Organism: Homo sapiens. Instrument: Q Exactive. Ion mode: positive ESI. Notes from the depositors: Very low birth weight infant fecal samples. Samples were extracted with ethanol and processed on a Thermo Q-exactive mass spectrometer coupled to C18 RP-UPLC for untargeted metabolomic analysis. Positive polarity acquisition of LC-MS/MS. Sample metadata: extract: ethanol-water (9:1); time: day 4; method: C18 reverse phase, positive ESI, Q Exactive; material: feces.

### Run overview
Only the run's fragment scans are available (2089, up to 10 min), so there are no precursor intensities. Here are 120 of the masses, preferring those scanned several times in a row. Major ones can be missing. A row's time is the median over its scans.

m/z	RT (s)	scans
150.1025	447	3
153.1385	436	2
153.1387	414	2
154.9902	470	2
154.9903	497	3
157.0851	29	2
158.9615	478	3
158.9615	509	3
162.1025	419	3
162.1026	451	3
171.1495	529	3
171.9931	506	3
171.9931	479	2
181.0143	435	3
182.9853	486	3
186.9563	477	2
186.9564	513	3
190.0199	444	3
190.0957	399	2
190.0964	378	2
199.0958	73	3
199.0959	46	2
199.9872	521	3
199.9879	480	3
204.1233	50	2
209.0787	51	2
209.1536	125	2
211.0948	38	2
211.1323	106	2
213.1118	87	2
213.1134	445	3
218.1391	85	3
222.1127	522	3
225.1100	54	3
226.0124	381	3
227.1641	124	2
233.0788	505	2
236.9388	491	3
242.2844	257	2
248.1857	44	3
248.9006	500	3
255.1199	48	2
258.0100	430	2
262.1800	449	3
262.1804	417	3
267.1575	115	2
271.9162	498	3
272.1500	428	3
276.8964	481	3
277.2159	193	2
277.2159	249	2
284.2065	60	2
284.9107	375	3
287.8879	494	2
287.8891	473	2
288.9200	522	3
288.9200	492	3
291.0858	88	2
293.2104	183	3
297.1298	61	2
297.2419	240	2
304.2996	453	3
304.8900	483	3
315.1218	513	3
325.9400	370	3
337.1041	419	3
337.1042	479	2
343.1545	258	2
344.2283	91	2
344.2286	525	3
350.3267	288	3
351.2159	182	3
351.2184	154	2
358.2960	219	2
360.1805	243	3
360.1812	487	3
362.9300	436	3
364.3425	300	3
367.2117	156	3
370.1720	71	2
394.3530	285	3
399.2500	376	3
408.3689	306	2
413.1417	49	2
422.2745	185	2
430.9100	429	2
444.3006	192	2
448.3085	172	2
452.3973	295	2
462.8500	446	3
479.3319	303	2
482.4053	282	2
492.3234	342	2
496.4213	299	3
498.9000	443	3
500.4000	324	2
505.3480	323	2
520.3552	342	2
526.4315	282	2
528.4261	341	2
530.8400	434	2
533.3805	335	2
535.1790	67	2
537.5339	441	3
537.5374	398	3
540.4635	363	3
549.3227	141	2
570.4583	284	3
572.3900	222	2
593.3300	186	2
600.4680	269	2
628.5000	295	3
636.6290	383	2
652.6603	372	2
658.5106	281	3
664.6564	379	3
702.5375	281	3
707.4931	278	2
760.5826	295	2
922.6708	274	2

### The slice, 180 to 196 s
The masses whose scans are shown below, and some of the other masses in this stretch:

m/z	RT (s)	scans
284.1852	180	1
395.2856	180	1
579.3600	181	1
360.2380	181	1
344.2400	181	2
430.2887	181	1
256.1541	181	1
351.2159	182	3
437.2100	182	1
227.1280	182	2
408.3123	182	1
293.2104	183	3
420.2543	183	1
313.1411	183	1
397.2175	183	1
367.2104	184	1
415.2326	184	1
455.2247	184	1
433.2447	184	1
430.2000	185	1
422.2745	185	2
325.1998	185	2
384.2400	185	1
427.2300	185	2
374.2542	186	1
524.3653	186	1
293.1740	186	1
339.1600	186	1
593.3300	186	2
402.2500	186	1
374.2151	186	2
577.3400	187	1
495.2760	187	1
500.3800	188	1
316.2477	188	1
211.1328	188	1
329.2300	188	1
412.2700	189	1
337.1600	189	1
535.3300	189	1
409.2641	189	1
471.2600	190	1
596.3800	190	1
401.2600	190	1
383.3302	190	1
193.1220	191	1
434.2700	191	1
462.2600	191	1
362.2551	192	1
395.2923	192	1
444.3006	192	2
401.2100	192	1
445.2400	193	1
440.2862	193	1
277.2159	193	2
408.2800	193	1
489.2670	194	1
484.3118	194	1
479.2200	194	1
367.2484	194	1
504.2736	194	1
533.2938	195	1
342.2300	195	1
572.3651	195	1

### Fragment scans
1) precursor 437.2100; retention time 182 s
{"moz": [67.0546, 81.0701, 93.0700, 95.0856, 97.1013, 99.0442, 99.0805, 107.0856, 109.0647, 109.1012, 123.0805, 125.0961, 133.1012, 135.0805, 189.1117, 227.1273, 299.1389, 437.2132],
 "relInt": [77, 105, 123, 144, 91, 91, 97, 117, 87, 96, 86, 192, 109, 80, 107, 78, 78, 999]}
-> Low-mass fragments fit 133.1012 C10H13+, 109.1012 C8H13+, 107.0856 C8H11+, 97.1013 C7H13+, 95.0856 C7H11+, 93.0700 C7H9+, 81.0701 C6H9+, 67.0546 C5H7+. Tentative formulas, best first: C22H33N2O5S+, score 0.16. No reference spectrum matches.

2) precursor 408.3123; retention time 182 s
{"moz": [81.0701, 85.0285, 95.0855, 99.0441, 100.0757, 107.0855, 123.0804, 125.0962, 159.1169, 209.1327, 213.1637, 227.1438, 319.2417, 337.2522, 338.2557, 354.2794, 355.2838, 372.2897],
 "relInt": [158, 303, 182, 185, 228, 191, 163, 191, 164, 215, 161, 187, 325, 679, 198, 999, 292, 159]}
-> Tentatively CC(CCC(N)=O)C1CCC2C3C(O)CC4CC(O)CCC4(C)C3CC(O)C12C or a related isomer (C24H41NO4, [M+H]+). (p = 0.51). Class: Steroids and steroid derivatives.
Chance of each structure for C24H41NO4 [M+H]+:
  CC(CCC(N)=O)C1CCC2C3C(O)CC4CC(O)CCC4(C)C3CC(O)C12C (0.40)
  something else (0.60)
Fragment ions:
  81.0701 = C6H9+
  85.0285 = C4H5O2+
  95.0855 = C7H11+
  99.0441 = C5H7O2+
  100.0757 = C5H10NO+
  107.0855 = C8H11+
  123.0804 = C8H11O+
  125.0962 = C8H13O+
  159.1169 = C12H15+
  209.1327 = C16H17+
  213.1637 = C16H21+
  319.2417 = C24H31+
  337.2522 = C24H33O+
  354.2794 = C24H36NO+ loss of 3 H2O
  372.2897 = C24H38NO2+ loss of 2 H2O

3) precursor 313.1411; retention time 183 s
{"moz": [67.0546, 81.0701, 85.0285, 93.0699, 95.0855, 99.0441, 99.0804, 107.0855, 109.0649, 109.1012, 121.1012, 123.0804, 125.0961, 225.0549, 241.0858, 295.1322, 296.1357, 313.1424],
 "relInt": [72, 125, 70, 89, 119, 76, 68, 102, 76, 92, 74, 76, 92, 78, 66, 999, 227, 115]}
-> C19H21O4+; most likely C19H20O4 as [M+H]+. No structure assigned. (p = 0.81).
Fragment ions:
  67.0546 = C5H7+
  81.0701 = C6H9+
  85.0285 = C4H5O2+
  93.0699 = C7H9+
  95.0855 = C7H11+
  99.0441 = C5H7O2+
  99.0804 = C6H11O+
  107.0855 = C8H11+
  109.0649 = C7H9O+
  109.1012 = C8H13+
  123.0804 = C8H11O+
  125.0961 = C8H13O+
  225.0549 = C14H9O3+ loss of C5H12O
  241.0858 = C15H13O3+ loss of C4H8O
  295.1322 = C19H19O3+ loss of H2O
  313.1424 = C19H21O4+ (precursor)

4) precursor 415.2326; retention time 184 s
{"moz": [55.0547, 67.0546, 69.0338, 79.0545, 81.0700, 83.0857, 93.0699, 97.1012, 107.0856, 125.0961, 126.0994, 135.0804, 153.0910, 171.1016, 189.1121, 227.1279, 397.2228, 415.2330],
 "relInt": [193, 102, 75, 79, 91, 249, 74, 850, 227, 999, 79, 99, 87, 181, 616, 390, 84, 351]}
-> Ion formula C21H35O8+; adduct and structure open. (p = 0.94).
Fragment ions:
  55.0547 = C4H7+
  67.0546 = C5H7+
  69.0338 = C4H5O+
  79.0545 = C6H7+
  81.0700 = C6H9+
  83.0857 = C6H11+
  93.0699 = C7H9+
  97.1012 = C7H13+
  107.0856 = C8H11+
  125.0961 = C8H13O+
  135.0804 = C9H11O+
  153.0910 = C9H13O2+
  171.1016 = C9H15O3+
  189.1121 = C9H17O4+
  227.1279 = C12H19O4+
  397.2228 = C21H33O7+ loss of H2O
  415.2330 = C21H35O8+ (precursor)

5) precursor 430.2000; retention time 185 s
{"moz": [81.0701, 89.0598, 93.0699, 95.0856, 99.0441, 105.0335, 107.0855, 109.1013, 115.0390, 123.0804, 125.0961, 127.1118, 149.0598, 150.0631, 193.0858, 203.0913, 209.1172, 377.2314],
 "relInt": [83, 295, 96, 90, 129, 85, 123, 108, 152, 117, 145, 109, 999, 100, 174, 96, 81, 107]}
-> Low-mass fragments fit 115.0390 C5H7O3+, 109.1013 C8H13+, 107.0855 C8H11+, 95.0856 C7H11+, 93.0699 C7H9+, 89.0598 C4H9O2+, 81.0701 C6H9+. Commonly read as 89.0598 (polyethylene glycol unit), though other structures fit. Tentative formulas, best first: C27H28NO4+, score 0.16. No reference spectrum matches.

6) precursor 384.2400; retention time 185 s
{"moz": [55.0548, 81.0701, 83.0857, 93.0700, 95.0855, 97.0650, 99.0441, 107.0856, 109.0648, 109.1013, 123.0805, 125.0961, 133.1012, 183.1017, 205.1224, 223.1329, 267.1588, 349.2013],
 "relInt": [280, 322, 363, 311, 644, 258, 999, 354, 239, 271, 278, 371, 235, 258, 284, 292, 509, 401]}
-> C20H34NO6+; most likely C20H30O6 as [M+NH4]+. No structure assigned. (p = 0.93).
Fragment ions:
  55.0548 = C4H7+
  81.0701 = C6H9+
  83.0857 = C6H11+
  93.0700 = C7H9+
  95.0855 = C7H11+
  97.0650 = C6H9O+
  99.0441 = C5H7O2+
  107.0856 = C8H11+
  109.0648 = C7H9O+
  109.1013 = C8H13+
  123.0805 = C8H11O+
  125.0961 = C8H13O+
  133.1012 = C10H13+
  183.1017 = C10H15O3+
  205.1224 = C13H17O2+
  223.1329 = C13H19O3+
  267.1588 = C15H23O4+
  349.2013 = C20H29O5+ loss of H2O + NH3

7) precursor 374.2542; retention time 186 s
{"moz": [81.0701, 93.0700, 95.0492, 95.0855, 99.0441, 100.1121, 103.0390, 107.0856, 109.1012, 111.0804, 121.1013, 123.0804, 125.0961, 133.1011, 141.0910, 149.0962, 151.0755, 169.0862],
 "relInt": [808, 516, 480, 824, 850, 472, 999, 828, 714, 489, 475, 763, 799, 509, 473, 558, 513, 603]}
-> Ion formula C19H36NO6+; adduct and structure open. (p = 0.98).
Fragment ions:
  81.0701 = C6H9+
  93.0700 = C7H9+
  95.0492 = C6H7O+
  95.0855 = C7H11+
  99.0441 = C5H7O2+
  103.0390 = C4H7O3+
  107.0856 = C8H11+
  109.1012 = C8H13+
  111.0804 = C7H11O+
  123.0804 = C8H11O+
  125.0961 = C8H13O+
  133.1011 = C10H13+
  141.0910 = C8H13O2+
  149.0962 = C10H13O+
  151.0755 = C9H11O2+
  169.0862 = C9H13O3+

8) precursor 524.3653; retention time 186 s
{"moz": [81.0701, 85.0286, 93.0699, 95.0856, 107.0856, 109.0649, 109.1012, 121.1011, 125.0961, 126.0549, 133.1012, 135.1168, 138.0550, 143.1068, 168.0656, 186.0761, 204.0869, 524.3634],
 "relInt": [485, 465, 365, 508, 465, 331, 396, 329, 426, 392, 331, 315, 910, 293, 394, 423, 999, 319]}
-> Low-mass fragments fit 135.1168 C10H15+, 133.1012 C10H13+, 109.1012 C8H13+, 107.0856 C8H11+, 95.0856 C7H11+, 93.0699 C7H9+, 85.0286 C4H5O2+, 81.0701 C6H9+. No formula scored well. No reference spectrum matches.

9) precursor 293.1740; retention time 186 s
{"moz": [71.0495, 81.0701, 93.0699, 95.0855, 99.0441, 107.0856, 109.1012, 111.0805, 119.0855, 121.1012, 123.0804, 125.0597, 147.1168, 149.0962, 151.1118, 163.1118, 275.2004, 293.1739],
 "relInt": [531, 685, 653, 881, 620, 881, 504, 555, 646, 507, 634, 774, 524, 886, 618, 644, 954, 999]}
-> Ion formula C17H25O4+; adduct and structure open. (p = 0.99).
Fragment ions:
  71.0495 = C4H7O+
  81.0701 = C6H9+
  93.0699 = C7H9+
  95.0855 = C7H11+
  99.0441 = C5H7O2+
  107.0856 = C8H11+
  109.1012 = C8H13+
  111.0805 = C7H11O+
  119.0855 = C9H11+
  123.0804 = C8H11O+
  125.0597 = C7H9O2+
  147.1168 = C11H15+
  149.0962 = C10H13O+
  151.1118 = C10H15O+
  163.1118 = C11H15O+
  293.1739 = C17H25O4+ (precursor)

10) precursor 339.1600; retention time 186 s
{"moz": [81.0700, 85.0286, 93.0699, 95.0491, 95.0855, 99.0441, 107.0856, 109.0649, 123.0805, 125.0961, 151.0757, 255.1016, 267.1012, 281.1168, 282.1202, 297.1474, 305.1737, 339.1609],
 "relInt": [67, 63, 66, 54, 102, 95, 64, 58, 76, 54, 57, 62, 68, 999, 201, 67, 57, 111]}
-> Tentative formulas, best first: C21H23O4+, score 0.54. If C21H23O4+: assigned ions: 297.1474 C19H21O3+, 281.1168 C18H17O3+, 267.1012 C17H15O3+, 255.1016 C16H15O3+, 151.0757 C9H11O2+, 125.0961 C8H13O+, 123.0805 C8H11O+, 109.0649 C7H9O+, 107.0856 C8H11+, 99.0441 C5H7O2+, 95.0855 C7H11+, 95.0491 C6H7O+, 93.0699 C7H9+, 85.0286 C4H5O2+, 81.0700 C6H9+. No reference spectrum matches.

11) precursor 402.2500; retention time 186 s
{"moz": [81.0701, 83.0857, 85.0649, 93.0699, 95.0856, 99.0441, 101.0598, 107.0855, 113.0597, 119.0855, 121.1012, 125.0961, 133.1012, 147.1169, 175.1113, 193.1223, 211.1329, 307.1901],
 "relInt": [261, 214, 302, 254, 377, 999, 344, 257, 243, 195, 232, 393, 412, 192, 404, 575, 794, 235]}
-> C20H36NO7+; most likely C20H32O7 as [M+NH4]+. No structure assigned. (p = 0.78).
Fragment ions:
  81.0701 = C6H9+
  83.0857 = C6H11+
  85.0649 = C5H9O+
  93.0699 = C7H9+
  95.0856 = C7H11+
  99.0441 = C5H7O2+
  101.0598 = C5H9O2+
  107.0855 = C8H11+
  113.0597 = C6H9O2+
  119.0855 = C9H11+
  125.0961 = C8H13O+
  133.1012 = C10H13+
  147.1169 = C11H15+
  175.1113 = C12H15O+
  193.1223 = C12H17O2+
  211.1329 = C12H19O3+
  307.1901 = C18H27O4+

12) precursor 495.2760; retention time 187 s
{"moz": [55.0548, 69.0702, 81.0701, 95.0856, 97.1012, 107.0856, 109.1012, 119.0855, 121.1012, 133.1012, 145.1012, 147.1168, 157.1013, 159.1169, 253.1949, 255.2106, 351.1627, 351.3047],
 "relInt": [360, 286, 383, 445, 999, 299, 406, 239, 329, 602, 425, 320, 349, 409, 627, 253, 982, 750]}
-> Low-mass fragments fit 159.1169 C12H15+, 157.1013 C12H13+, 147.1168 C11H15+, 145.1012 C11H13+, 133.1012 C10H13+, 119.0855 C9H11+, 109.1012 C8H13+, 107.0856 C8H11+, 97.1012 C7H13+, 95.0856 C7H11+, 81.0701 C6H9+, 69.0702 C5H9+, 55.0548 C4H7+. Tentative formulas, best first: C27H43O6S+, score 0.35. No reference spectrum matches. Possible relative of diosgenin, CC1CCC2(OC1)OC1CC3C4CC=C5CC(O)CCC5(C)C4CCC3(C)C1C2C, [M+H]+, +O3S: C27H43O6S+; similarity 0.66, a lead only.

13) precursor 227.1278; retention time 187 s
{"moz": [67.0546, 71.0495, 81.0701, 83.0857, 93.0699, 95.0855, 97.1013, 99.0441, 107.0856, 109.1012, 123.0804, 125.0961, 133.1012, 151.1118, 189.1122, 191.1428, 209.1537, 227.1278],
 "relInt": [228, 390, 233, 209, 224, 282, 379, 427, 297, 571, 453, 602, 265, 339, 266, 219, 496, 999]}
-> Ion formula C12H19O4+; adduct and structure open. May be an in-source fragment. (p = 1.00).
Fragment ions:
  67.0546 = C5H7+
  71.0495 = C4H7O+
  81.0701 = C6H9+
  83.0857 = C6H11+
  93.0699 = C7H9+
  95.0855 = C7H11+
  97.1013 = C7H13+
  99.0441 = C5H7O2+
  107.0856 = C8H11+
  109.1012 = C8H13+
  123.0804 = C8H11O+
  125.0961 = C8H13O+
  133.1012 = C10H13+ loss of C2H6O4
  151.1118 = C10H15O+ loss of C2H4O3
  189.1122 = C9H17O4+ loss of C3H2
  227.1278 = C12H19O4+ (precursor)

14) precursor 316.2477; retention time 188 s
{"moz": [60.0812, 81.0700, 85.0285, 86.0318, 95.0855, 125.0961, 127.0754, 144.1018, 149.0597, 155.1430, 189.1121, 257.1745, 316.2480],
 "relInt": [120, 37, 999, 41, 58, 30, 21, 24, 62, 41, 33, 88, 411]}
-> acylcarnitine; CAR 10:0; C17H33NO4; [M+H]+.
Fragment ions:
  60.0812 = C3H10N+
  85.0285 = C4H5O2+
  95.0855 = C7H11+
  149.0597 = C9H9O2+
  155.1430 = C10H19O+
  257.1745 = C14H25O4+ loss of C3H9N
  316.2480 = C17H34NO4+ (precursor)

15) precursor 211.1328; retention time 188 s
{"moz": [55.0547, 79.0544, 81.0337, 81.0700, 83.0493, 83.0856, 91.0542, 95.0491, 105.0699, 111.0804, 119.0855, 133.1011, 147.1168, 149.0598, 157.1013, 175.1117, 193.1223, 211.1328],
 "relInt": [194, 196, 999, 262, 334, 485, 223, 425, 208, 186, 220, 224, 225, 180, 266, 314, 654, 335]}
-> Ion formula C12H19O3+; adduct and structure open. May be an in-source fragment. (p = 1.00).
Fragment ions:
  55.0547 = C4H7+
  79.0544 = C6H7+
  81.0337 = C5H5O+
  81.0700 = C6H9+
  83.0493 = C5H7O+
  83.0856 = C6H11+
  91.0542 = C7H7+
  95.0491 = C6H7O+
  105.0699 = C8H9+
  111.0804 = C7H11O+
  119.0855 = C9H11+ loss of C3H8O3
  133.1011 = C10H13+ loss of C2H6O3
  147.1168 = C11H15+ loss of CH2O2 + H2O
  149.0598 = C9H9O2+
  157.1013 = C12H13+ loss of 3 H2O
  175.1117 = C12H15O+ loss of 2 H2O
  193.1223 = C12H17O2+ loss of H2O
  211.1328 = C12H19O3+ (precursor)

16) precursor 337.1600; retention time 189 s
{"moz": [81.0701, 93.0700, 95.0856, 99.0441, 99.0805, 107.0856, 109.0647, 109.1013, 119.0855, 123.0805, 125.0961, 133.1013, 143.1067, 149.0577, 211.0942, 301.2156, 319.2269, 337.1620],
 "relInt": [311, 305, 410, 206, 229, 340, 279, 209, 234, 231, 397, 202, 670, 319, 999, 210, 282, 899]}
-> Tentative composition C16H26NaO6+. (p = 0.69).
Fragment ions:
  81.0701 = C6H9+
  93.0700 = C7H9+
  95.0856 = C7H11+
  99.0441 = C5H7O2+
  99.0805 = C6H11O+
  107.0856 = C8H11+
  109.0647 = C7H9O+
  109.1013 = C8H13+
  119.0855 = C9H11+
  123.0805 = C8H11O+
  125.0961 = C8H13O+
  133.1013 = C10H13+
  143.1067 = C8H15O2+
  149.0577 = C7H10NaO2+
  211.0942 = C9H16NaO4+
  337.1620 = C16H26NaO6+ (precursor)

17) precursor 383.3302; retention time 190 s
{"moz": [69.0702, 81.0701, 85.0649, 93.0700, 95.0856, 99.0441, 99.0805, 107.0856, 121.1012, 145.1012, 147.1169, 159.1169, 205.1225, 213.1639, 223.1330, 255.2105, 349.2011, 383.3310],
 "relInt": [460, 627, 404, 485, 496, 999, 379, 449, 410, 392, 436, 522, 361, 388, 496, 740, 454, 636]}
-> Tentative composition C27H43O+. (p = 0.77). Class: Steroids and steroid derivatives.
Fragment ions:
  69.0702 = C5H9+
  81.0701 = C6H9+
  85.0649 = C5H9O+
  93.0700 = C7H9+
  95.0856 = C7H11+
  99.0805 = C6H11O+
  107.0856 = C8H11+
  145.1012 = C11H13+
  147.1169 = C11H15+
  159.1169 = C12H15+
  213.1639 = C16H21+
  255.2105 = C19H27+
  383.3310 = C27H43O+ (precursor)

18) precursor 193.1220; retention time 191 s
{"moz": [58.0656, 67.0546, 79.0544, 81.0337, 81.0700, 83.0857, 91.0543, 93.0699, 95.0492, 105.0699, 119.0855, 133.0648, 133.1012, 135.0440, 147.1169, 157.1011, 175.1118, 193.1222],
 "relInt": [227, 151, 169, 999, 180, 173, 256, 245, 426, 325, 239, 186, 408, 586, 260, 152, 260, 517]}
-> Ion formula C12H17O2+; adduct and structure open. (p = 0.99).
Fragment ions:
  67.0546 = C5H7+
  79.0544 = C6H7+
  81.0337 = C5H5O+
  81.0700 = C6H9+
  83.0857 = C6H11+
  91.0543 = C7H7+
  93.0699 = C7H9+
  95.0492 = C6H7O+ loss of C6H10O
  105.0699 = C8H9+ loss of C4H8O2
  119.0855 = C9H11+ loss of C3H6O2
  133.0648 = C9H9O+ loss of C3H8O
  133.1012 = C10H13+ loss of C2H4O2
  135.0440 = C8H7O2+ loss of C4H10
  147.1169 = C11H15+ loss of CH2O2
  157.1011 = C12H13+ loss of 2 H2O
  175.1118 = C12H15O+ loss of H2O
  193.1222 = C12H17O2+ (precursor)

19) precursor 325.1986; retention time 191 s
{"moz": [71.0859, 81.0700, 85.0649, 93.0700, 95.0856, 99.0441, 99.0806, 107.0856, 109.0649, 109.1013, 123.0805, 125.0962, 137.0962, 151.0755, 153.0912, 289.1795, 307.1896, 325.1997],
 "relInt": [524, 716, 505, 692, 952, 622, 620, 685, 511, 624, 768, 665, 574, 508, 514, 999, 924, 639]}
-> Ion formula C18H29O5+; adduct and structure open. (p = 1.00).
Fragment ions:
  71.0859 = C5H11+
  81.0700 = C6H9+
  85.0649 = C5H9O+
  93.0700 = C7H9+
  95.0856 = C7H11+
  99.0441 = C5H7O2+
  99.0806 = C6H11O+
  107.0856 = C8H11+
  109.0649 = C7H9O+
  109.1013 = C8H13+
  123.0805 = C8H11O+
  125.0962 = C8H13O+
  137.0962 = C9H13O+
  151.0755 = C9H11O2+
  153.0912 = C9H13O2+
  289.1795 = C18H25O3+ loss of 2 H2O
  307.1896 = C18H27O4+ loss of H2O
  325.1997 = C18H29O5+ (precursor)

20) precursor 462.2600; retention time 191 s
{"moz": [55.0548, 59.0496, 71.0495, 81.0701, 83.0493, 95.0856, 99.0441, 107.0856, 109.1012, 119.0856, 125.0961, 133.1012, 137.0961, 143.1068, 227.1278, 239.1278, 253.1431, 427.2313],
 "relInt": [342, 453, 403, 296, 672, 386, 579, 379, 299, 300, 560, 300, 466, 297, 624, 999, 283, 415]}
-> Tentative composition C22H37N3NaO6+. This spectrum alone may not be enough to confirm it. (p = 0.61).
Fragment ions:
  55.0548 = C4H7+
  59.0496 = C3H7O+
  71.0495 = C4H7O+
  81.0701 = C6H9+
  83.0493 = C5H7O+
  95.0856 = C7H11+
  99.0441 = C5H7O2+
  107.0856 = C8H11+
  109.1012 = C8H13+
  119.0856 = C9H11+
  125.0961 = C8H13O+
  133.1012 = C10H13+
  137.0961 = C9H13O+
  143.1068 = C8H15O2+
  227.1278 = C12H19O4+
  239.1278 = C13H19O4+
  253.1431 = C14H21O4+

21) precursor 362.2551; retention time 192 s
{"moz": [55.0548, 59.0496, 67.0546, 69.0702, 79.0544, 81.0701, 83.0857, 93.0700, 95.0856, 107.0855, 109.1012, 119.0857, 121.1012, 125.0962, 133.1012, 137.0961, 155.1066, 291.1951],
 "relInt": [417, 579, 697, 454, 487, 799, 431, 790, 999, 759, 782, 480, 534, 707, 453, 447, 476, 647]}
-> C18H36NO6+; most likely C18H32O6 as [M+NH4]+. No structure assigned. (p = 0.97). Class: Fatty Acyls.
Fragment ions:
  55.0548 = C4H7+
  59.0496 = C3H7O+
  67.0546 = C5H7+
  69.0702 = C5H9+
  79.0544 = C6H7+
  81.0701 = C6H9+
  83.0857 = C6H11+
  93.0700 = C7H9+
  95.0856 = C7H11+
  107.0855 = C8H11+
  109.1012 = C8H13+
  119.0857 = C9H11+
  125.0962 = C8H13O+
  133.1012 = C10H13+
  137.0961 = C9H13O+
  155.1066 = C9H15O2+
  291.1951 = C18H27O3+

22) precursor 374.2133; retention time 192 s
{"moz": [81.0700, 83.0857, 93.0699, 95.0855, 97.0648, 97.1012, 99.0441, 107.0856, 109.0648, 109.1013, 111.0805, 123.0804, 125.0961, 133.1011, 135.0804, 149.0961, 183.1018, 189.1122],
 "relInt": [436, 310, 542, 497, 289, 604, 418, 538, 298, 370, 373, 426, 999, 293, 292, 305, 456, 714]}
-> Low-mass fragments fit 133.1011 C10H13+, 109.1013 C8H13+, 107.0856 C8H11+, 97.1012 C7H13+, 95.0855 C7H11+, 93.0699 C7H9+, 83.0857 C6H11+, 81.0700 C6H9+. No formula scored well. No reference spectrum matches.

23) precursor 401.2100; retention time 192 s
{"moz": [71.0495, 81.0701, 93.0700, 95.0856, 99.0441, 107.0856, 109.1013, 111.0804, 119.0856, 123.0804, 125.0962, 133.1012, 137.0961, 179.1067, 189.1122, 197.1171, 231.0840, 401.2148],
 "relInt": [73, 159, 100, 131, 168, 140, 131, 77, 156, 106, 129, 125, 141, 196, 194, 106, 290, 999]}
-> Low-mass fragments fit 133.1012 C10H13+, 119.0856 C9H11+, 109.1013 C8H13+, 107.0856 C8H11+, 95.0856 C7H11+, 93.0700 C7H9+, 81.0701 C6H9+. Tentative formulas, best first: C19H33N2O5S+, score 0.19. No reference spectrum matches.

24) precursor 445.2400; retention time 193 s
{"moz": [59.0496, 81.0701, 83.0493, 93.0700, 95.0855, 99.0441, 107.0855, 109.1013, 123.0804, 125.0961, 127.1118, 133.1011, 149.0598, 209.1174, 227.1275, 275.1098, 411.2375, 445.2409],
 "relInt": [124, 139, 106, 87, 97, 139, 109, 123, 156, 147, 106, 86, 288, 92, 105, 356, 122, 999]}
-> Tentative composition C22H37O9+. A better scan would help confirm this. (p = 0.83).
Fragment ions:
  59.0496 = C3H7O+
  81.0701 = C6H9+
  83.0493 = C5H7O+
  93.0700 = C7H9+
  95.0855 = C7H11+
  99.0441 = C5H7O2+
  107.0855 = C8H11+
  109.1013 = C8H13+
  123.0804 = C8H11O+
  125.0961 = C8H13O+
  127.1118 = C8H15O+
  133.1011 = C10H13+
  149.0598 = C9H9O2+
  209.1174 = C12H17O3+
  227.1275 = C12H19O4+
  445.2409 = C22H37O9+ (precursor)

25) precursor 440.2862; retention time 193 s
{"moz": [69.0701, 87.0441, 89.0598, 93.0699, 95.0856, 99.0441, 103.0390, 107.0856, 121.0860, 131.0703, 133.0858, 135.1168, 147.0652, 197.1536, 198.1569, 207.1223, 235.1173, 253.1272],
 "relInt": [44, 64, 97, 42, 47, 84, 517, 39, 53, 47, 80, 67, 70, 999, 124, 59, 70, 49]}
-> C20H42NO9+; most likely C20H38O9 as [M+NH4]+. No structure assigned. (p = 0.81).
Fragment ions:
  69.0701 = C5H9+
  87.0441 = C4H7O2+
  89.0598 = C4H9O2+
  93.0699 = C7H9+
  95.0856 = C7H11+
  99.0441 = C5H7O2+
  103.0390 = C4H7O3+
  131.0703 = C6H11O3+
  133.0858 = C6H13O3+
  135.1168 = C10H15+
  147.0652 = C6H11O4+
  197.1536 = C12H21O2+
  207.1223 = C9H19O5+
  235.1173 = C10H19O6+
  253.1272 = C10H21O7+

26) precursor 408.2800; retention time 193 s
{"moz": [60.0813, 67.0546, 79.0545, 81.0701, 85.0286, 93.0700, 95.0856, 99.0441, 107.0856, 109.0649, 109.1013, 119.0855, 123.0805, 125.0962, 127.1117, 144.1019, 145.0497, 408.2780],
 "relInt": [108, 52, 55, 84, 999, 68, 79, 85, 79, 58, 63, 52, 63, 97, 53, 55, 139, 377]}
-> Low-mass fragments fit 119.0855 C9H11+, 109.1013 C8H13+, 107.0856 C8H11+, 95.0856 C7H11+, 93.0700 C7H9+, 85.0286 C4H5O2+, 81.0701 C6H9+, 79.0545 C6H7+, 67.0546 C5H7+, 60.0813 C3H10N+. Commonly read as 85.0286 (the acylcarnitine marker), though other structures fit. Tentative formulas, best first: C20H42NO5S+, score 0.08. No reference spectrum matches.

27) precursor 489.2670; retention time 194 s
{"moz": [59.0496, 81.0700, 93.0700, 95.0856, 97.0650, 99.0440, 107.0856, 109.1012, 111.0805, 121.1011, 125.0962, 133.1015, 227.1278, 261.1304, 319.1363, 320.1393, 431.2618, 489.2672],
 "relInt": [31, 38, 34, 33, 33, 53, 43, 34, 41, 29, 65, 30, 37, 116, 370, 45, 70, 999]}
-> C22H42NaO10+; most likely C22H42O10 as [M+Na]+. No structure assigned. (p = 0.79).
Fragment ions:
  59.0496 = C3H7O+
  81.0700 = C6H9+
  93.0700 = C7H9+
  95.0856 = C7H11+
  97.0650 = C6H9O+
  99.0440 = C5H7O2+
  107.0856 = C8H11+
  109.1012 = C8H13+
  111.0805 = C7H11O+
  125.0962 = C8H13O+
  133.1015 = C10H13+
  227.1278 = C12H19O4+
  261.1304 = C10H22NaO6+
  319.1363 = C12H24NaO8+
  489.2672 = C22H42NaO10+ (precursor)

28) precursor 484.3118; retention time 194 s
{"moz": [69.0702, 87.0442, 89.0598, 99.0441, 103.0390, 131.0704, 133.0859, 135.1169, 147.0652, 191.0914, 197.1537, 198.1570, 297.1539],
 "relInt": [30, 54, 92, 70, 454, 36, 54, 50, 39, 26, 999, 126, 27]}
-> Appears at about the same time as scan 27, and together they fit one molecule, C22H42O10, as [M+Na]+ there and [M+NH4]+ here. The ion is then C22H46NO10+.
Fragment ions:
  87.0442 = C4H7O2+
  89.0598 = C4H9O2+
  99.0441 = C5H7O2+
  103.0390 = C4H7O3+
  133.0859 = C6H13O3+
  135.1169 = C10H15+
  197.1537 = C12H21O2+

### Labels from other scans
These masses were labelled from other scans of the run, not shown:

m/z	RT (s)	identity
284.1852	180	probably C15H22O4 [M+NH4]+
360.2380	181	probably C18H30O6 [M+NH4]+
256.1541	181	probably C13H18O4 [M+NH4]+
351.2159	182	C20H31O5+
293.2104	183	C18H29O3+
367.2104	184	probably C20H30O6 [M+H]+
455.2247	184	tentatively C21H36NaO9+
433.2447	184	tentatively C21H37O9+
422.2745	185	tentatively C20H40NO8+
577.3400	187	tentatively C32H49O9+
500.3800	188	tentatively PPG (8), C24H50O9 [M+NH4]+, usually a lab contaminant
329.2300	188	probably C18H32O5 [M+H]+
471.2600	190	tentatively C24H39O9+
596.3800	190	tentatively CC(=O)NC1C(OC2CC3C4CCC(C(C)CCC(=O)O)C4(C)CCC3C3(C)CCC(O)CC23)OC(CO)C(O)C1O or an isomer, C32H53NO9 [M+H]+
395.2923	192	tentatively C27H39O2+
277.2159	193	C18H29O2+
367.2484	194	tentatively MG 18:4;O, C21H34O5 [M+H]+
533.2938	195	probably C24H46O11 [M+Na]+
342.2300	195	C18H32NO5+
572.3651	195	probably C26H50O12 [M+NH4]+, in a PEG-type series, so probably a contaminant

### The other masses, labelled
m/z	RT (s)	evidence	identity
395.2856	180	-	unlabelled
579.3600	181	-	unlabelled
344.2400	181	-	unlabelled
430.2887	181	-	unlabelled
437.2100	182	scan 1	unlabelled
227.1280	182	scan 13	C12H19O4+
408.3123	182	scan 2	tentatively CC(CCC(N)=O)C1CCC2C3C(O)CC4CC(O)CCC4(C)C3CC(O)C12C or an isomer, C24H41NO4 [M+H]+
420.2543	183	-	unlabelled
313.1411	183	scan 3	probably C19H20O4 [M+H]+
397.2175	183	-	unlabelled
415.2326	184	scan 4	C21H35O8+
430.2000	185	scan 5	unlabelled
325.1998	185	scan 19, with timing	probably [M+H-H2O]+ of the molecule that gives 360.2380 (C18H30O6)
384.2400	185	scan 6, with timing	probably [M+NH4]+ of the molecule that gives 367.2104 (C20H30O6)
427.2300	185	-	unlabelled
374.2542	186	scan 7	C19H36NO6+
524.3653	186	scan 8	unlabelled
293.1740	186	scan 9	C17H25O4+
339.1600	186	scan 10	unlabelled
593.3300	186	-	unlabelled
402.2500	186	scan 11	probably C20H32O7 [M+NH4]+
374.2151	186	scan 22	unlabelled
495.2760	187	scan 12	unlabelled
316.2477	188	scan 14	CAR 10:0, C17H33NO4 [M+H]+
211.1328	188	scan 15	C12H19O3+
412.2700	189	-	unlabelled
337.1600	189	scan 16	tentatively C16H26NaO6+
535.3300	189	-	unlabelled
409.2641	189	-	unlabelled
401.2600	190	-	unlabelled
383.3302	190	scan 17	tentatively C27H43O+
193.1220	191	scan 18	C12H17O2+
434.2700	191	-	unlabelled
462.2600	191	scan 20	tentatively C22H37N3NaO6+
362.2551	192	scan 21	probably C18H32O6 [M+NH4]+
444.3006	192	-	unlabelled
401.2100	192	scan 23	unlabelled
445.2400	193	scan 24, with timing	tentatively C22H37O9+, though it may just be [M+Na]+ of the molecule that gives 440.2862 (C20H38O9)
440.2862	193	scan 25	probably C20H38O9 [M+NH4]+, in a PEG-type series, so probably a contaminant
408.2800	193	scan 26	unlabelled
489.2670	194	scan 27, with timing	probably [M+Na]+ of the molecule that gives 484.3118 (C22H42O10), in a PEG-type series, so probably a contaminant
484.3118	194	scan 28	probably C22H42O10 [M+NH4]+, in a PEG-type series, so probably a contaminant
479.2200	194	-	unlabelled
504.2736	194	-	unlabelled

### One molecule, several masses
- At 181 s, 2 masses probably come from one molecule, C18H30O6: 360.2380 [M+NH4]+ and 325.1998 [M+H-H2O]+.
- At 184 s, 2 masses probably come from one molecule, C20H30O6: 367.2104 [M+H]+ and 384.2400 [M+NH4]+.
- At 194 s, 2 masses probably come from one molecule, C22H42O10, in a PEG-type series, so probably a contaminant: 484.3118 [M+NH4]+ and 489.2670 [M+Na]+.